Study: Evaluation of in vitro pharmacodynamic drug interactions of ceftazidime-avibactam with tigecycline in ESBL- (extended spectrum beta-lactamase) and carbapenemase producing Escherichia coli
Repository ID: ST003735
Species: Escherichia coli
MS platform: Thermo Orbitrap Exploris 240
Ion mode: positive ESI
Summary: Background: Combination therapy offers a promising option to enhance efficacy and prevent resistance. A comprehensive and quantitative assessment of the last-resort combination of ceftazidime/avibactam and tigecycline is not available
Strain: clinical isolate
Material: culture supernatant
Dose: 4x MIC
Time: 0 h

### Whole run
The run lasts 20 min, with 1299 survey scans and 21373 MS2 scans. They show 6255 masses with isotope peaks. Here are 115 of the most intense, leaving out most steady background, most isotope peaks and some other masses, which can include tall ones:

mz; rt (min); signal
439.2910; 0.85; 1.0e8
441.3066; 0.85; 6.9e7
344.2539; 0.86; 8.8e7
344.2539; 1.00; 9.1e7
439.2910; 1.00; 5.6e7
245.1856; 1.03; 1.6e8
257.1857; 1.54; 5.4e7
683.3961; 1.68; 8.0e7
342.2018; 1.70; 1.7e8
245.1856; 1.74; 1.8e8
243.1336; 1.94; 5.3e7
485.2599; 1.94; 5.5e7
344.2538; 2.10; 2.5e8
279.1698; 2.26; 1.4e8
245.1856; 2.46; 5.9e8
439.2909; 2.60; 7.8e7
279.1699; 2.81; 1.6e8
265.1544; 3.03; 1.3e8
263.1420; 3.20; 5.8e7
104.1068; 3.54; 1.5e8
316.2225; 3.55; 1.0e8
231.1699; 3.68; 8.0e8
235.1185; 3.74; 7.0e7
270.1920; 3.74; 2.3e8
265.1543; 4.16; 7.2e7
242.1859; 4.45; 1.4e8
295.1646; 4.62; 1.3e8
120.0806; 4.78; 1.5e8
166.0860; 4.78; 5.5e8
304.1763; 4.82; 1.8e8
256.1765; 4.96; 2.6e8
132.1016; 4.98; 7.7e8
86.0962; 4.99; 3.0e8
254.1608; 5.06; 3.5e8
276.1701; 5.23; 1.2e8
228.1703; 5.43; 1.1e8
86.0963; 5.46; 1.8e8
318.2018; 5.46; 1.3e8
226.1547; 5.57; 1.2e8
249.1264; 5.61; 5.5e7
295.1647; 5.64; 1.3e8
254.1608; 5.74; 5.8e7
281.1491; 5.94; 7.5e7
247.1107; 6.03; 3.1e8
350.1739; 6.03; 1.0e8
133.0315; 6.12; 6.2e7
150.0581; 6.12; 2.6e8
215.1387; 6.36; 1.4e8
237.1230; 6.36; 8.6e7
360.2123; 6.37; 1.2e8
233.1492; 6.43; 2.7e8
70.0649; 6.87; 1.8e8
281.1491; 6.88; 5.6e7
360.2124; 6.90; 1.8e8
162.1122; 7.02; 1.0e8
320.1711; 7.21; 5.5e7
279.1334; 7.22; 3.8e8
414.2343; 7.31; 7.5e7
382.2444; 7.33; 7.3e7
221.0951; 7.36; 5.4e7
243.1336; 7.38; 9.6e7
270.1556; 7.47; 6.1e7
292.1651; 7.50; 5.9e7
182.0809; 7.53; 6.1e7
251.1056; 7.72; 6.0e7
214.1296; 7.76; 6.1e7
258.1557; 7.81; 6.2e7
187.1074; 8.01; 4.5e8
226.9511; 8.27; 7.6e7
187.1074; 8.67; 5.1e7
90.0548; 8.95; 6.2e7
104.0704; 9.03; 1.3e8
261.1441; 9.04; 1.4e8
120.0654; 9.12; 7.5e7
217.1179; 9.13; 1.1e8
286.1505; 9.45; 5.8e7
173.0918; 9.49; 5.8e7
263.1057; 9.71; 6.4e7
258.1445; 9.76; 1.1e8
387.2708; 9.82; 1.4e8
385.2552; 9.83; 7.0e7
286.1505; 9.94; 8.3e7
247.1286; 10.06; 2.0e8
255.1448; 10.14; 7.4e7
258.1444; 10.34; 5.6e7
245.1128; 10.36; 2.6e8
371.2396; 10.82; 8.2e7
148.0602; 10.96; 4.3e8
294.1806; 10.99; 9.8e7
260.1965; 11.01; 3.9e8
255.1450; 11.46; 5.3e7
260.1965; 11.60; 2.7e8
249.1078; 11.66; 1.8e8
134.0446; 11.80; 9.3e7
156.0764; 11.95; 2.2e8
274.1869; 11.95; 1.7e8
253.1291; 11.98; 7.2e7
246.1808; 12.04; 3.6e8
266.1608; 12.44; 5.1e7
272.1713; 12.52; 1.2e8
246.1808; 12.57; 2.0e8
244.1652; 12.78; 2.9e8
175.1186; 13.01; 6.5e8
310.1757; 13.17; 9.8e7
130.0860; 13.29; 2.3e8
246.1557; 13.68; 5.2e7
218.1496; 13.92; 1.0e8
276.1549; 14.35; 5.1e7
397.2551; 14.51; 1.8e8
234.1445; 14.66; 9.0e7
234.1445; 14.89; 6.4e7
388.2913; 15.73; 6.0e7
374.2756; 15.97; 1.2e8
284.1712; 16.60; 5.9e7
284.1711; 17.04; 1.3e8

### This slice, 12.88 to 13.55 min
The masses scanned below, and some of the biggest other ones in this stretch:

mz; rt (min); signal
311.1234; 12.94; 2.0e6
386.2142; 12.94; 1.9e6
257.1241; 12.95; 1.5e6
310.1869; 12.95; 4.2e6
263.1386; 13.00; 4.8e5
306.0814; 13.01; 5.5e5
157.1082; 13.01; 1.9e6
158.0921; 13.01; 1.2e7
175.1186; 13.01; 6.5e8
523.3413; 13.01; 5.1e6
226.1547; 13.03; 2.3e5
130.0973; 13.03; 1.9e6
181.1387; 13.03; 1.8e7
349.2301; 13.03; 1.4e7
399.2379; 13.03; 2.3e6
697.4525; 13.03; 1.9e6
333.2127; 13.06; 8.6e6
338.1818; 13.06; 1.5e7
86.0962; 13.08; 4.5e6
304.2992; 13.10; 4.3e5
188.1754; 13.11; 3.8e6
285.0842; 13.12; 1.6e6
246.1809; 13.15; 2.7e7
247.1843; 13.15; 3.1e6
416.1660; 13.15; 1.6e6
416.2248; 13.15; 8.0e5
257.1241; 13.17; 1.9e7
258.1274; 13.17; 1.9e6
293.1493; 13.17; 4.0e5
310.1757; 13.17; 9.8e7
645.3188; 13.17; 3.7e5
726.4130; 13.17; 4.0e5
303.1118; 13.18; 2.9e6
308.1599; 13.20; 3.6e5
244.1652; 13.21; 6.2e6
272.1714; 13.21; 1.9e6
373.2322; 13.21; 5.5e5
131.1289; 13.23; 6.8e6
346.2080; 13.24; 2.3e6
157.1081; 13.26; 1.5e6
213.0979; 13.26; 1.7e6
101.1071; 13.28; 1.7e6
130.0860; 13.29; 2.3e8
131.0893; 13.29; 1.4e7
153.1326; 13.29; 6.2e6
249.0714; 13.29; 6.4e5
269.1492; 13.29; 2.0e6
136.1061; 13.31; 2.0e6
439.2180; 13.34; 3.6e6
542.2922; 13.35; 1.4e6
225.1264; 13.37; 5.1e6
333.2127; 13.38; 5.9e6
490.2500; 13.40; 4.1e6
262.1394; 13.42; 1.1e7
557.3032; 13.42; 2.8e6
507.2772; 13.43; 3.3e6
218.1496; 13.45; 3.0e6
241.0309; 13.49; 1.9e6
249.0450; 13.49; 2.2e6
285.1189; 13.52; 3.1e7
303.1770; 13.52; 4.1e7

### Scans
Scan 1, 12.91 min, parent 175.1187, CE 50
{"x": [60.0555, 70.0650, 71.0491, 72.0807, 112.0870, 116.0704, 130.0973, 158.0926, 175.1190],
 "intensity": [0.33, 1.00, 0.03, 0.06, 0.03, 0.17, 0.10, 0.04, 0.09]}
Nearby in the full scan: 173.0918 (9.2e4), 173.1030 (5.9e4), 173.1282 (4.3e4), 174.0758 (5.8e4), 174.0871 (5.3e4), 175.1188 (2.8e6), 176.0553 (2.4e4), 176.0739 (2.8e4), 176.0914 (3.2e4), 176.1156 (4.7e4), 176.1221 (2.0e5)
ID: [M+H]+ of Arginine (C6H14N4O2); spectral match. N=C(N)NCCCC(N)C(=O)O.
Annotated peaks:
  175.1190 C6H15N4O2+ precursor
  158.0926 C6H12N3O2+
  130.0973 C5H12N3O+
  116.0704 C5H10NO2+ (piece *CCCC(N)C(=O)O)
  112.0870 C5H10N3+
  72.0807 C4H10N+
  71.0491 C4H7O+
  70.0650 C4H8N+

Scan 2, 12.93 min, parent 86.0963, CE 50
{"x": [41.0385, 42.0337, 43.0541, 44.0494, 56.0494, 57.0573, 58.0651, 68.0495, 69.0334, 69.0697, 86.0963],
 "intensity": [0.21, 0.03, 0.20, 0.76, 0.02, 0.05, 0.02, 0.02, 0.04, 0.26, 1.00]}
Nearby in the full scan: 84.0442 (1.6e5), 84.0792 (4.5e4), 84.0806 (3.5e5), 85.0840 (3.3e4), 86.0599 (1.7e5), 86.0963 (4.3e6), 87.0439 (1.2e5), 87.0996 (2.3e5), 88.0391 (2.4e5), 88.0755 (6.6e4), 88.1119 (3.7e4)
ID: Composition C5H12N+; not identified further. May be an in-source fragment.
Annotated peaks:
  86.0963 C5H12N+ precursor
  69.0697 C5H9+
  44.0494 C2H6N+
  43.0541 C3H7+
  42.0337 C2H4N+
  41.0385 C3H5+

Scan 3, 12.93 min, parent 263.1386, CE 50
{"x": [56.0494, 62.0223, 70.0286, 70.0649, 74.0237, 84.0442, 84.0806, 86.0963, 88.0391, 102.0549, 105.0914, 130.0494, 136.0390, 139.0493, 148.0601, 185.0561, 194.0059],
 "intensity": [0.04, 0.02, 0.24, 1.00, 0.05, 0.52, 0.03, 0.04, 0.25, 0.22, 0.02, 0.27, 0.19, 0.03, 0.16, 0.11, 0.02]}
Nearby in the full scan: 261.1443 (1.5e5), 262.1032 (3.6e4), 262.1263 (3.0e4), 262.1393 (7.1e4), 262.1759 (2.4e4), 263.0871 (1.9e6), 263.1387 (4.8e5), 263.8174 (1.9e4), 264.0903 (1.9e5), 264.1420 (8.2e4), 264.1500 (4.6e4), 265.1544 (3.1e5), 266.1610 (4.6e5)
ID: Likely formula C14H18N2O3 ([M+H]+, ion C14H19N2O3+).
Annotated peaks:
  136.0390 C7H6NO2+
  130.0494 C5H8NO3+
  102.0549 C4H8NO2+
  88.0391 C3H6NO2+
  86.0963 C5H12N+
  84.0442 C4H6NO+
  74.0237 C2H4NO2+
  70.0649 C4H8N+
  70.0286 C3H4NO+
  56.0494 C3H6N+
Chance of each structure for C14H18N2O3 [M+H]+:
  Prolylyphenylalanine, O=C(O)C(Cc1ccccc1)NC(=O)C1CCCN1 (0.38)
  something else (0.62)

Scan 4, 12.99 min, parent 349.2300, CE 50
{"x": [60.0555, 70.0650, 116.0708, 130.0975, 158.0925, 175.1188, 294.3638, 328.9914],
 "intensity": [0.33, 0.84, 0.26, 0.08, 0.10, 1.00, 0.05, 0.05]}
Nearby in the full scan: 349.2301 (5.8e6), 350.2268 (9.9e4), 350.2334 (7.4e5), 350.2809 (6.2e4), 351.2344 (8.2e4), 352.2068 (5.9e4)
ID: Appears at about the same time as scan 1, and the two masses fit one molecule, C6H14N4O2, as [M+H]+ there and [2M+H]+ here. The ion is then C12H29N8O4+.
Annotated peaks:
  175.1188 C6H15N4O2+
  158.0925 C6H12N3O2+
  130.0975 C5H12N3O+
  116.0708 C5H10NO2+
  70.0650 C4H8N+

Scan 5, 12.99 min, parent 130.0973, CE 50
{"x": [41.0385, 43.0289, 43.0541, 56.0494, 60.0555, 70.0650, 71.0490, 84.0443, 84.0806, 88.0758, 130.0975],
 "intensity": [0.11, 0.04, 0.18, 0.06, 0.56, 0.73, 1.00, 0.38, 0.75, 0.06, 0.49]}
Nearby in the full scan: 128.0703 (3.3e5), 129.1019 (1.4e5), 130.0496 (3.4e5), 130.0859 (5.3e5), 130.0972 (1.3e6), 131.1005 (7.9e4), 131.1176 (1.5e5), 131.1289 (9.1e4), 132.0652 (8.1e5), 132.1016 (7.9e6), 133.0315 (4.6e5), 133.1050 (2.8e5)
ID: Likely formula C5H11N3O ([M+H]+, ion C5H12N3O+).
Annotated peaks:
  130.0975 C5H12N3O+ precursor
  88.0758 C4H10NO+
  84.0443 C4H6NO+
  71.0490 C4H7O+
  70.0650 C4H8N+
  56.0494 C3H6N+
  43.0541 C3H7+
  41.0385 C3H5+
Chance of each structure:
  4-guanidinobutanal, N=C(N)NCCCC=O as [M+H]+ (0.34)
  1-(diaminomethylidene)pyrrolidin-1-ium-2-ol, NC(N)=[N+]1CCCC1O as [M+H]+ (0.11)
  something else (0.55)

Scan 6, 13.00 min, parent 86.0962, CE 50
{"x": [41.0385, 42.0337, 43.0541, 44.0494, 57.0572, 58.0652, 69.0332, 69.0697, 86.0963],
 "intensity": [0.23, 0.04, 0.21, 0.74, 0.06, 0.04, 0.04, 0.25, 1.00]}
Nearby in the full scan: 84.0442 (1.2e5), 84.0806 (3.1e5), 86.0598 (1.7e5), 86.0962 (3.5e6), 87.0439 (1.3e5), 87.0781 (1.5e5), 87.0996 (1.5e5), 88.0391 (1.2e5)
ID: Composition C5H12N+; not identified further. May be an in-source fragment.
Annotated peaks:
  86.0963 C5H12N+ precursor
  69.0697 C5H9+
  58.0652 C3H8N+
  44.0494 C2H6N+
  43.0541 C3H7+
  42.0337 C2H4N+
  41.0385 C3H5+

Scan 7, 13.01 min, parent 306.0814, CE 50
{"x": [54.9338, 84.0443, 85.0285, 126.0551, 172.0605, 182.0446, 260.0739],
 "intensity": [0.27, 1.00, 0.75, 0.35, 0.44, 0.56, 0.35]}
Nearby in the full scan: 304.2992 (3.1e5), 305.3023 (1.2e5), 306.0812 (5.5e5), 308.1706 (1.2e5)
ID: Likely formula C11H15NO9 ([M+H]+, ion C11H16NO9+).
Annotated peaks:
  182.0446 C8H8NO4+
  172.0605 C7H10NO4+
  126.0551 C6H8NO2+
  85.0285 C4H5O2+
  84.0443 C4H6NO+

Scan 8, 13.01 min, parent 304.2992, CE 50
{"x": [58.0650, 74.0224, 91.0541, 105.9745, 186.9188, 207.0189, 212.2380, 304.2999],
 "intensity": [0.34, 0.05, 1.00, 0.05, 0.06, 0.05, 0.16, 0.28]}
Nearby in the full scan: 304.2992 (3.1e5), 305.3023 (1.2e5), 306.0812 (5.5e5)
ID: [M]+ of C21H38N: Benzododecinium, CCCCCCCCCCCC[N+](C)(C)Cc1ccccc1, or an isomer much like it.
Annotated peaks:
  304.2999 C21H38N+ precursor
  91.0541 C7H7+
  58.0650 C3H8N+

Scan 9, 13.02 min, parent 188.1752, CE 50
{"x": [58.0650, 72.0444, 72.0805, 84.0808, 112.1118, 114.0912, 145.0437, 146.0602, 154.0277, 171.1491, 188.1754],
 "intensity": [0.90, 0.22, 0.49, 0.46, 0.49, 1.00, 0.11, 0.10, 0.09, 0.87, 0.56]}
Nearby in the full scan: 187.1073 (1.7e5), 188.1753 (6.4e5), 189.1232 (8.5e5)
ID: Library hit: N8-Acetylspermidine; C9H21N3O; [M+H]+; CC(O)=NCCCCNCCCN. Compound class: Organic acids and derivatives > Carboximidic acids and derivatives.
Annotated peaks:
  188.1754 C9H22N3O+ precursor
  171.1491 C9H19N2O+
  114.0912 C6H12NO+ (piece *CCCCN=C(C)O)
  112.1118 C7H14N+
  84.0808 C5H10N+
  72.0805 C4H10N+
  72.0444 C3H6NO+
  58.0650 C3H8N+

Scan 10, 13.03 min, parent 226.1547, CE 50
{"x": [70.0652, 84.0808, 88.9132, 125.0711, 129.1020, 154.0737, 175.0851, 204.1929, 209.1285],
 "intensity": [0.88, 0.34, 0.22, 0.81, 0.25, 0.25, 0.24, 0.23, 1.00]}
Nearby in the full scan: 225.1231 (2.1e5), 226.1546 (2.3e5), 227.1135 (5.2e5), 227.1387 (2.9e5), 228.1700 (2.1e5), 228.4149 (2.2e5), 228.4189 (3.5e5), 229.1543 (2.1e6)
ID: Likely formula C11H19N3O2 ([M+H]+, ion C11H20N3O2+).
Annotated peaks:
  209.1285 C11H17N2O2+
  154.0737 C7H10N2O2+•
  129.1020 C6H13N2O+
  125.0711 C6H9N2O+
  84.0808 C5H10N+
  70.0652 C4H8N+

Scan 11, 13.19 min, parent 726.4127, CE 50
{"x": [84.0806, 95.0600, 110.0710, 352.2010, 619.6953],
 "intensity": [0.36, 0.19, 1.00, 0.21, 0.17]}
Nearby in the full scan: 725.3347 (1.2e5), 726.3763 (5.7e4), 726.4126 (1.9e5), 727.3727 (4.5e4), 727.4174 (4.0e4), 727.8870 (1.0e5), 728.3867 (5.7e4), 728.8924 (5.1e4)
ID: Low-mass fragments fit 110.0710 C5H8N3+, 95.0600 C5H7N2+, 84.0806 C5H10N+. Often a marker: 110.0710 (histidine immonium), 84.0806 (lysine or pipecolate immonium); isomers are possible. No formula scored well. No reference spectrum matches.

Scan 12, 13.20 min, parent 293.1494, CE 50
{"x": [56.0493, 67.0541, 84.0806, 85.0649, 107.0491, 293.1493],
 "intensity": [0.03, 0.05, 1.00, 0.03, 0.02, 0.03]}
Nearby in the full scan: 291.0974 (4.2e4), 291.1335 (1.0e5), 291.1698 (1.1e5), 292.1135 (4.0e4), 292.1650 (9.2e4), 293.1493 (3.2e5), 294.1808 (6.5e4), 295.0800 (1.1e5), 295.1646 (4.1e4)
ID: Ion formula probably C15H21N2O4+.
Annotated peaks:
  293.1493 C15H21N2O4+ precursor
  84.0806 C5H10N+
  67.0541 C5H7+

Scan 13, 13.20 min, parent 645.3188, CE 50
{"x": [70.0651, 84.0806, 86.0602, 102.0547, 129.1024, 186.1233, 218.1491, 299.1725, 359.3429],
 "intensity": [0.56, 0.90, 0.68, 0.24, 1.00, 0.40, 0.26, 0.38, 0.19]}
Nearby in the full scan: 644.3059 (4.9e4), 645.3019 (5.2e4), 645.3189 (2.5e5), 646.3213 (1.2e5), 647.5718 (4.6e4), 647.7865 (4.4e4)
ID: The ion is best explained as C23H51F2N4O12S+.
Annotated peaks:
  359.3429 C21H44FN2O+
  299.1725 C10H24FN4O5+
  218.1491 C9H20N3O3+
  186.1233 C8H16N3O2+
  129.1024 C6H13N2O+
  102.0547 C4H8NO2+
  86.0602 C4H8NO+
  84.0806 C5H10N+
  70.0651 C4H8N+

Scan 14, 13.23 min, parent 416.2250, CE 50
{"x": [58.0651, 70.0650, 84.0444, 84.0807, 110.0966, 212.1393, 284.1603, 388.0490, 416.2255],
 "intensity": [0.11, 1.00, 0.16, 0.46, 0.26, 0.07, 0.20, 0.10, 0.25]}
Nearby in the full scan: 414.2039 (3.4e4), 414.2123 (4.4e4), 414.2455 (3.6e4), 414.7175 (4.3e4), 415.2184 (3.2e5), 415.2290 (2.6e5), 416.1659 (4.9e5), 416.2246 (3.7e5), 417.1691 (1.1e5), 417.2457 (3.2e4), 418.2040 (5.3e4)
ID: Likely formula C16H29N7O6 ([M+H]+, ion C16H30N7O6+). Class: Polypeptides. A better scan would help confirm this. The spectrum may be mixed.
Annotated peaks:
  416.2255 C16H30N7O6+ precursor
  284.1603 C13H22N3O4+
  212.1393 C10H18N3O2+
  110.0966 C7H12N+
  84.0807 C5H10N+
  84.0444 C4H6NO+
  70.0650 C4H8N+
  58.0651 C3H8N+

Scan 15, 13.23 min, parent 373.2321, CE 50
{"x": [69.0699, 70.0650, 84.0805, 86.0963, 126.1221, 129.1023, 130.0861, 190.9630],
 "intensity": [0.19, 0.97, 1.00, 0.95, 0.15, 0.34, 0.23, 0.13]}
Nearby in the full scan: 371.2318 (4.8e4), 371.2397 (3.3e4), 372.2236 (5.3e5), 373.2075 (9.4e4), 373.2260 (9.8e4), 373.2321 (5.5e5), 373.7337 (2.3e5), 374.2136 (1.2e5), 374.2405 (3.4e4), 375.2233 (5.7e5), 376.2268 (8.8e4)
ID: Tentative formulas, best first: C18H33N2O6+, score 0.51. Top candidate: [M+H]+ of C18H32N2O6. Assuming C18H33N2O6+: peaks explained: 130.0861 C6H12NO2+, 129.1023 C6H13N2O+, 86.0963 C5H12N+, 84.0805 C5H10N+, 70.0650 C4H8N+, 69.0699 C5H9+. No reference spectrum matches.

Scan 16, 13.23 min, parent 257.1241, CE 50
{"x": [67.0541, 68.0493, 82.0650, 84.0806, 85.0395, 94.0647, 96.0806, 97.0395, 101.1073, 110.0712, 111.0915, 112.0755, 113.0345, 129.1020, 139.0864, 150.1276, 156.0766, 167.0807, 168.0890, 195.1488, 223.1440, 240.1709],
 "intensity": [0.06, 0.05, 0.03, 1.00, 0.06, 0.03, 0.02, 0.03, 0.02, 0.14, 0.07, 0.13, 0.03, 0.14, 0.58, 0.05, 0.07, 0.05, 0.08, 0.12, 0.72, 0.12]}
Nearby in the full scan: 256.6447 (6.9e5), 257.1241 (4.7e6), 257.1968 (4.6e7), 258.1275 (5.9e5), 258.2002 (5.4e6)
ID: Likely formula C10H16N4O4 ([M+H]+, ion C10H17N4O4+). Class: Carboxylic acids and derivatives. A better scan would help confirm this. The spectrum may be mixed.
Annotated peaks:
  167.0807 C8H11N2O2+
  156.0766 C6H10N3O2+
  139.0864 C7H11N2O+
  129.1020 C6H13N2O+
  112.0755 C6H10NO+
  111.0915 C6H11N2+
  110.0712 C5H8N3+
  85.0395 C3H5N2O+
  84.0806 C5H10N+
  68.0493 C4H6N+
  67.0541 C5H7+
Chance of each structure for C10H16N4O4 [M+H]+:
  Thr-His, CC(O)C(N)C(=O)NC(Cc1cnc[nH]1)C(=O)O (0.21)
  something else (0.79)

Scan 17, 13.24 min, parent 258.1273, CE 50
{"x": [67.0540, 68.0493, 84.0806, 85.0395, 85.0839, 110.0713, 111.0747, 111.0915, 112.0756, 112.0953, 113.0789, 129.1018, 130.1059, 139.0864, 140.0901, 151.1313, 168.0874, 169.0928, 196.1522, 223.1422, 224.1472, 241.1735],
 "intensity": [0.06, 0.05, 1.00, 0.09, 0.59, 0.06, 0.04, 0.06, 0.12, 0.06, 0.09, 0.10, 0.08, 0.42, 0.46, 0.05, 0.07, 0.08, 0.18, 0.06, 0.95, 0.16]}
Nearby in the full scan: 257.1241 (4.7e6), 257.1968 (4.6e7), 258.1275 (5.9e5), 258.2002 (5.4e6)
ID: Composition C10H17N4O4+; not identified further. What was isolated is the M+1 isotope of that ion. The spectrum may be mixed.

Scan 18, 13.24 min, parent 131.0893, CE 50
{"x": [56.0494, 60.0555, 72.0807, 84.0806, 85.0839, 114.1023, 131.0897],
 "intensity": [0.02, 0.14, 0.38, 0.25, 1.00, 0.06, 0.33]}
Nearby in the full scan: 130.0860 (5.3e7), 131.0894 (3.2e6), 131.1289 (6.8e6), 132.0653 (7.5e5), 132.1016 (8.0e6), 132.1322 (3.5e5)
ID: Composition C6H12NO2+; not identified further. What was isolated is the M+1 isotope of that ion. The spectrum may be mixed.

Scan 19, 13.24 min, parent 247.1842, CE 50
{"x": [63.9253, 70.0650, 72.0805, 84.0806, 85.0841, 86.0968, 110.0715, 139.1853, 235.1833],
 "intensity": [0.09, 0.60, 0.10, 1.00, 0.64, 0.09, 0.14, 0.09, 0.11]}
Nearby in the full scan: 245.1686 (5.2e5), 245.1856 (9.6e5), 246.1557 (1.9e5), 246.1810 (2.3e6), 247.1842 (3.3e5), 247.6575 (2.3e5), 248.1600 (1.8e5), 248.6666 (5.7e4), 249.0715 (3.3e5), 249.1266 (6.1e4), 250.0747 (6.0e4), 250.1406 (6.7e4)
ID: Likely formula C11H23N3O3 ([M+H]+, ion C11H24N3O3+). Class: Carboxylic acids and derivatives. What was isolated is the M+1 isotope of that ion.

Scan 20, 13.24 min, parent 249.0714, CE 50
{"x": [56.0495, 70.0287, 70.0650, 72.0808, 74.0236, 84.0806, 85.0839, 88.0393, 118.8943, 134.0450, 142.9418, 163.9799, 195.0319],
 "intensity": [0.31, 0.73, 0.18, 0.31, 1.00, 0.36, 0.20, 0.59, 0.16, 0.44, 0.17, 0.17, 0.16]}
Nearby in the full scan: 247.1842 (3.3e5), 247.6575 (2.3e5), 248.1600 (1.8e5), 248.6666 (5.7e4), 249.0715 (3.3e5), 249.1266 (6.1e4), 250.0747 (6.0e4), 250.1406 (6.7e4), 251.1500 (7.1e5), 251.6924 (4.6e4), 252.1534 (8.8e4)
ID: [M+H]+ of C8H12N2O7; a weak lead is Aspartyl-Aspartate, NC(CC(=O)O)C(=O)NC(CC(=O)O)C(=O)O or something close to it.
Annotated peaks:
  134.0450 C4H8NO4+
  88.0393 C3H6NO2+
  84.0806 C5H10N+
  74.0236 C2H4NO2+
  72.0808 C4H10N+
  70.0650 C4H8N+
  70.0287 C3H4NO+
  56.0495 C3H6N+

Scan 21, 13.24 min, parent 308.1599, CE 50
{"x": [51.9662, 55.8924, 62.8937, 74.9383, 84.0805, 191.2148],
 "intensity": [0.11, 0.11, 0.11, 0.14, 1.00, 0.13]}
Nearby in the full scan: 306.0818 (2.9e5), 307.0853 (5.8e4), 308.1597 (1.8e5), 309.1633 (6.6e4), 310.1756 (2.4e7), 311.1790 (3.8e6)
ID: Ion formula probably C15H22N3O4+. A better scan would help confirm this.
Annotated peaks:
  84.0805 C5H10N+

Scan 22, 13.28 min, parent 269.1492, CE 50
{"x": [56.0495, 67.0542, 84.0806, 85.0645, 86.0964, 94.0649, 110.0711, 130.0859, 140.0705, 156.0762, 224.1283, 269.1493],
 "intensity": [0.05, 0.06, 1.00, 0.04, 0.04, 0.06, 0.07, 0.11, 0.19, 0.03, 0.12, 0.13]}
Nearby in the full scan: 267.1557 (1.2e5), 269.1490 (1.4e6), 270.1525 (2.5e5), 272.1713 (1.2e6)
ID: Ion formula probably C13H21N2O4+. Class: Carboxylic acids and derivatives.
Annotated peaks:
  269.1493 C13H21N2O4+ precursor
  224.1283 C12H18NO3+
  140.0705 C7H10NO2+
  130.0859 C6H12NO2+
  94.0649 C6H8N+
  84.0806 C5H10N+
  67.0542 C5H7+
  56.0495 C3H6N+

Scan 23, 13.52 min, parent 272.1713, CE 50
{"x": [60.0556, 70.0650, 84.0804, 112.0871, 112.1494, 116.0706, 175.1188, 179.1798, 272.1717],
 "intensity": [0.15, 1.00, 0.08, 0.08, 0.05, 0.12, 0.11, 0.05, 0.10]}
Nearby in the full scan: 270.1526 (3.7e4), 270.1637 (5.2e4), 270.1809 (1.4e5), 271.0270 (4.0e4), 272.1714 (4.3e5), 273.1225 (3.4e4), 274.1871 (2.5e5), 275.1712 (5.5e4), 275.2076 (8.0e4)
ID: Likely formula C11H21N5O3 ([M+H]+, ion C11H22N5O3+).
Annotated peaks:
  272.1717 C11H22N5O3+ precursor
  175.1188 C6H15N4O2+
  116.0706 C5H10NO2+
  112.0871 C5H10N3+
  84.0804 C5H10N+
  70.0650 C4H8N+
Chance of each structure for C11H21N5O3 [M+H]+:
  NC(N)=NCCCC(N)C(=O)N1CCCC1C(=O)O (0.40)
  Prolylarginine, N=C(N)NCCCC(NC(=O)C1CCCN1)C(=O)O (0.07)
  something else (0.53)

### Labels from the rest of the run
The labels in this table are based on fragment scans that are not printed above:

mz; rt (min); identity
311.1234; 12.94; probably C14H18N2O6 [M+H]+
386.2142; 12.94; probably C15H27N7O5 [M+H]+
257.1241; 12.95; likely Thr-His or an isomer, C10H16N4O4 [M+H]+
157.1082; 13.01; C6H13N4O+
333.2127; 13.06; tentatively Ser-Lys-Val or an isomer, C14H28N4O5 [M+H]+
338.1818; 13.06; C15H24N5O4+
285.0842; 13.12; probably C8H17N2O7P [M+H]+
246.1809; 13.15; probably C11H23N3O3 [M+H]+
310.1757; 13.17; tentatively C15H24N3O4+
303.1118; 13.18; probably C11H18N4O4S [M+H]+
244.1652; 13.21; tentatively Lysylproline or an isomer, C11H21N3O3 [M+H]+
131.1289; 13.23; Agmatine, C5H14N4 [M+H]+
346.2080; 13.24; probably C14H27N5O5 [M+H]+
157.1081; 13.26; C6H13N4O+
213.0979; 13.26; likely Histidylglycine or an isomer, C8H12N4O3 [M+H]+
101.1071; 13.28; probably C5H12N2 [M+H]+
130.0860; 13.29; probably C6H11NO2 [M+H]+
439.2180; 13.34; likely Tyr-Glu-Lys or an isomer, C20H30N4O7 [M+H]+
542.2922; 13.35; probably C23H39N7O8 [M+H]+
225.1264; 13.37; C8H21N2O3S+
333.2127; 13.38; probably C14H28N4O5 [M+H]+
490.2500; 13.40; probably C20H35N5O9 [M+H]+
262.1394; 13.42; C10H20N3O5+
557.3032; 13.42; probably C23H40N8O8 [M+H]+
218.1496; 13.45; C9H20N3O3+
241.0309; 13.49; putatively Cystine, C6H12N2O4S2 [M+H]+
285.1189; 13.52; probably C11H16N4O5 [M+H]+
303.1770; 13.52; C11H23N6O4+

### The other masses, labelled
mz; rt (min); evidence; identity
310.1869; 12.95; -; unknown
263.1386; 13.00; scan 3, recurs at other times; probably C14H18N2O3 [M+H]+ (perhaps background, or a peak's tail)
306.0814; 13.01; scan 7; probably C11H15NO9 [M+H]+
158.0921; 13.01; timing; probably [M+H-NH3]+ of the molecule that gives 175.1186 (putatively Arginine)
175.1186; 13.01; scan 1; putatively Arginine, C6H14N4O2 [M+H]+
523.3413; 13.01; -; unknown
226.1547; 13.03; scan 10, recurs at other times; probably C11H19N3O2 [M+H]+ (perhaps background, or a peak's tail)
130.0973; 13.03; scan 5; probably C5H11N3O [M+H]+
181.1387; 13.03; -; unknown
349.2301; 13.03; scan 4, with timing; probably [2M+H]+ of the molecule that gives 175.1186 (putatively Arginine)
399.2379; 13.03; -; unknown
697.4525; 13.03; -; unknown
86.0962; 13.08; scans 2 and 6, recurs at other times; C5H12N+ (perhaps background, or a peak's tail)
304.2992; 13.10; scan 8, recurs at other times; Benzododecinium or an isomer, C21H38N [M]+, usually a lab contaminant (perhaps background, or a peak's tail)
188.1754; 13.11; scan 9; putatively N8-Acetylspermidine, C9H21N3O [M+H]+
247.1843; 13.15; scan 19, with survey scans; probably an isotope peak of 246.1809
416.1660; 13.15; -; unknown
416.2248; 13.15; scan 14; probably C16H29N7O6 [M+H]+ (the spectrum may be mixed)
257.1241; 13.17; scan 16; probably C10H16N4O4 [M+H]+ (the spectrum may be mixed)
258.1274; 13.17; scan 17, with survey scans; probably an isotope peak of 257.1241
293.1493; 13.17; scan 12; tentatively C15H21N2O4+
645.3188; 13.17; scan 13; C23H51F2N4O12S+
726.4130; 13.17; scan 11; unknown
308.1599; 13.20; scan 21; tentatively C15H22N3O4+
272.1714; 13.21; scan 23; probably C11H21N5O3 [M+H]+
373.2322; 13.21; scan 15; unknown
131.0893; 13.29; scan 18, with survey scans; probably an isotope peak of 130.0860
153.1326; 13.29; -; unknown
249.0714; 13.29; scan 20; tentatively Aspartyl-Aspartate or an isomer, C8H12N2O7 [M+H]+
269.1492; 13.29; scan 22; tentatively C13H21N2O4+
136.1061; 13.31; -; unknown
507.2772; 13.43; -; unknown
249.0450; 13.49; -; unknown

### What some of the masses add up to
- At 13.01 min, 3 masses probably come from one molecule, putatively Arginine (C6H14N4O2): 175.1186 [M+H]+, 349.2301 [2M+H]+ and 158.0921 [M+H-NH3]+.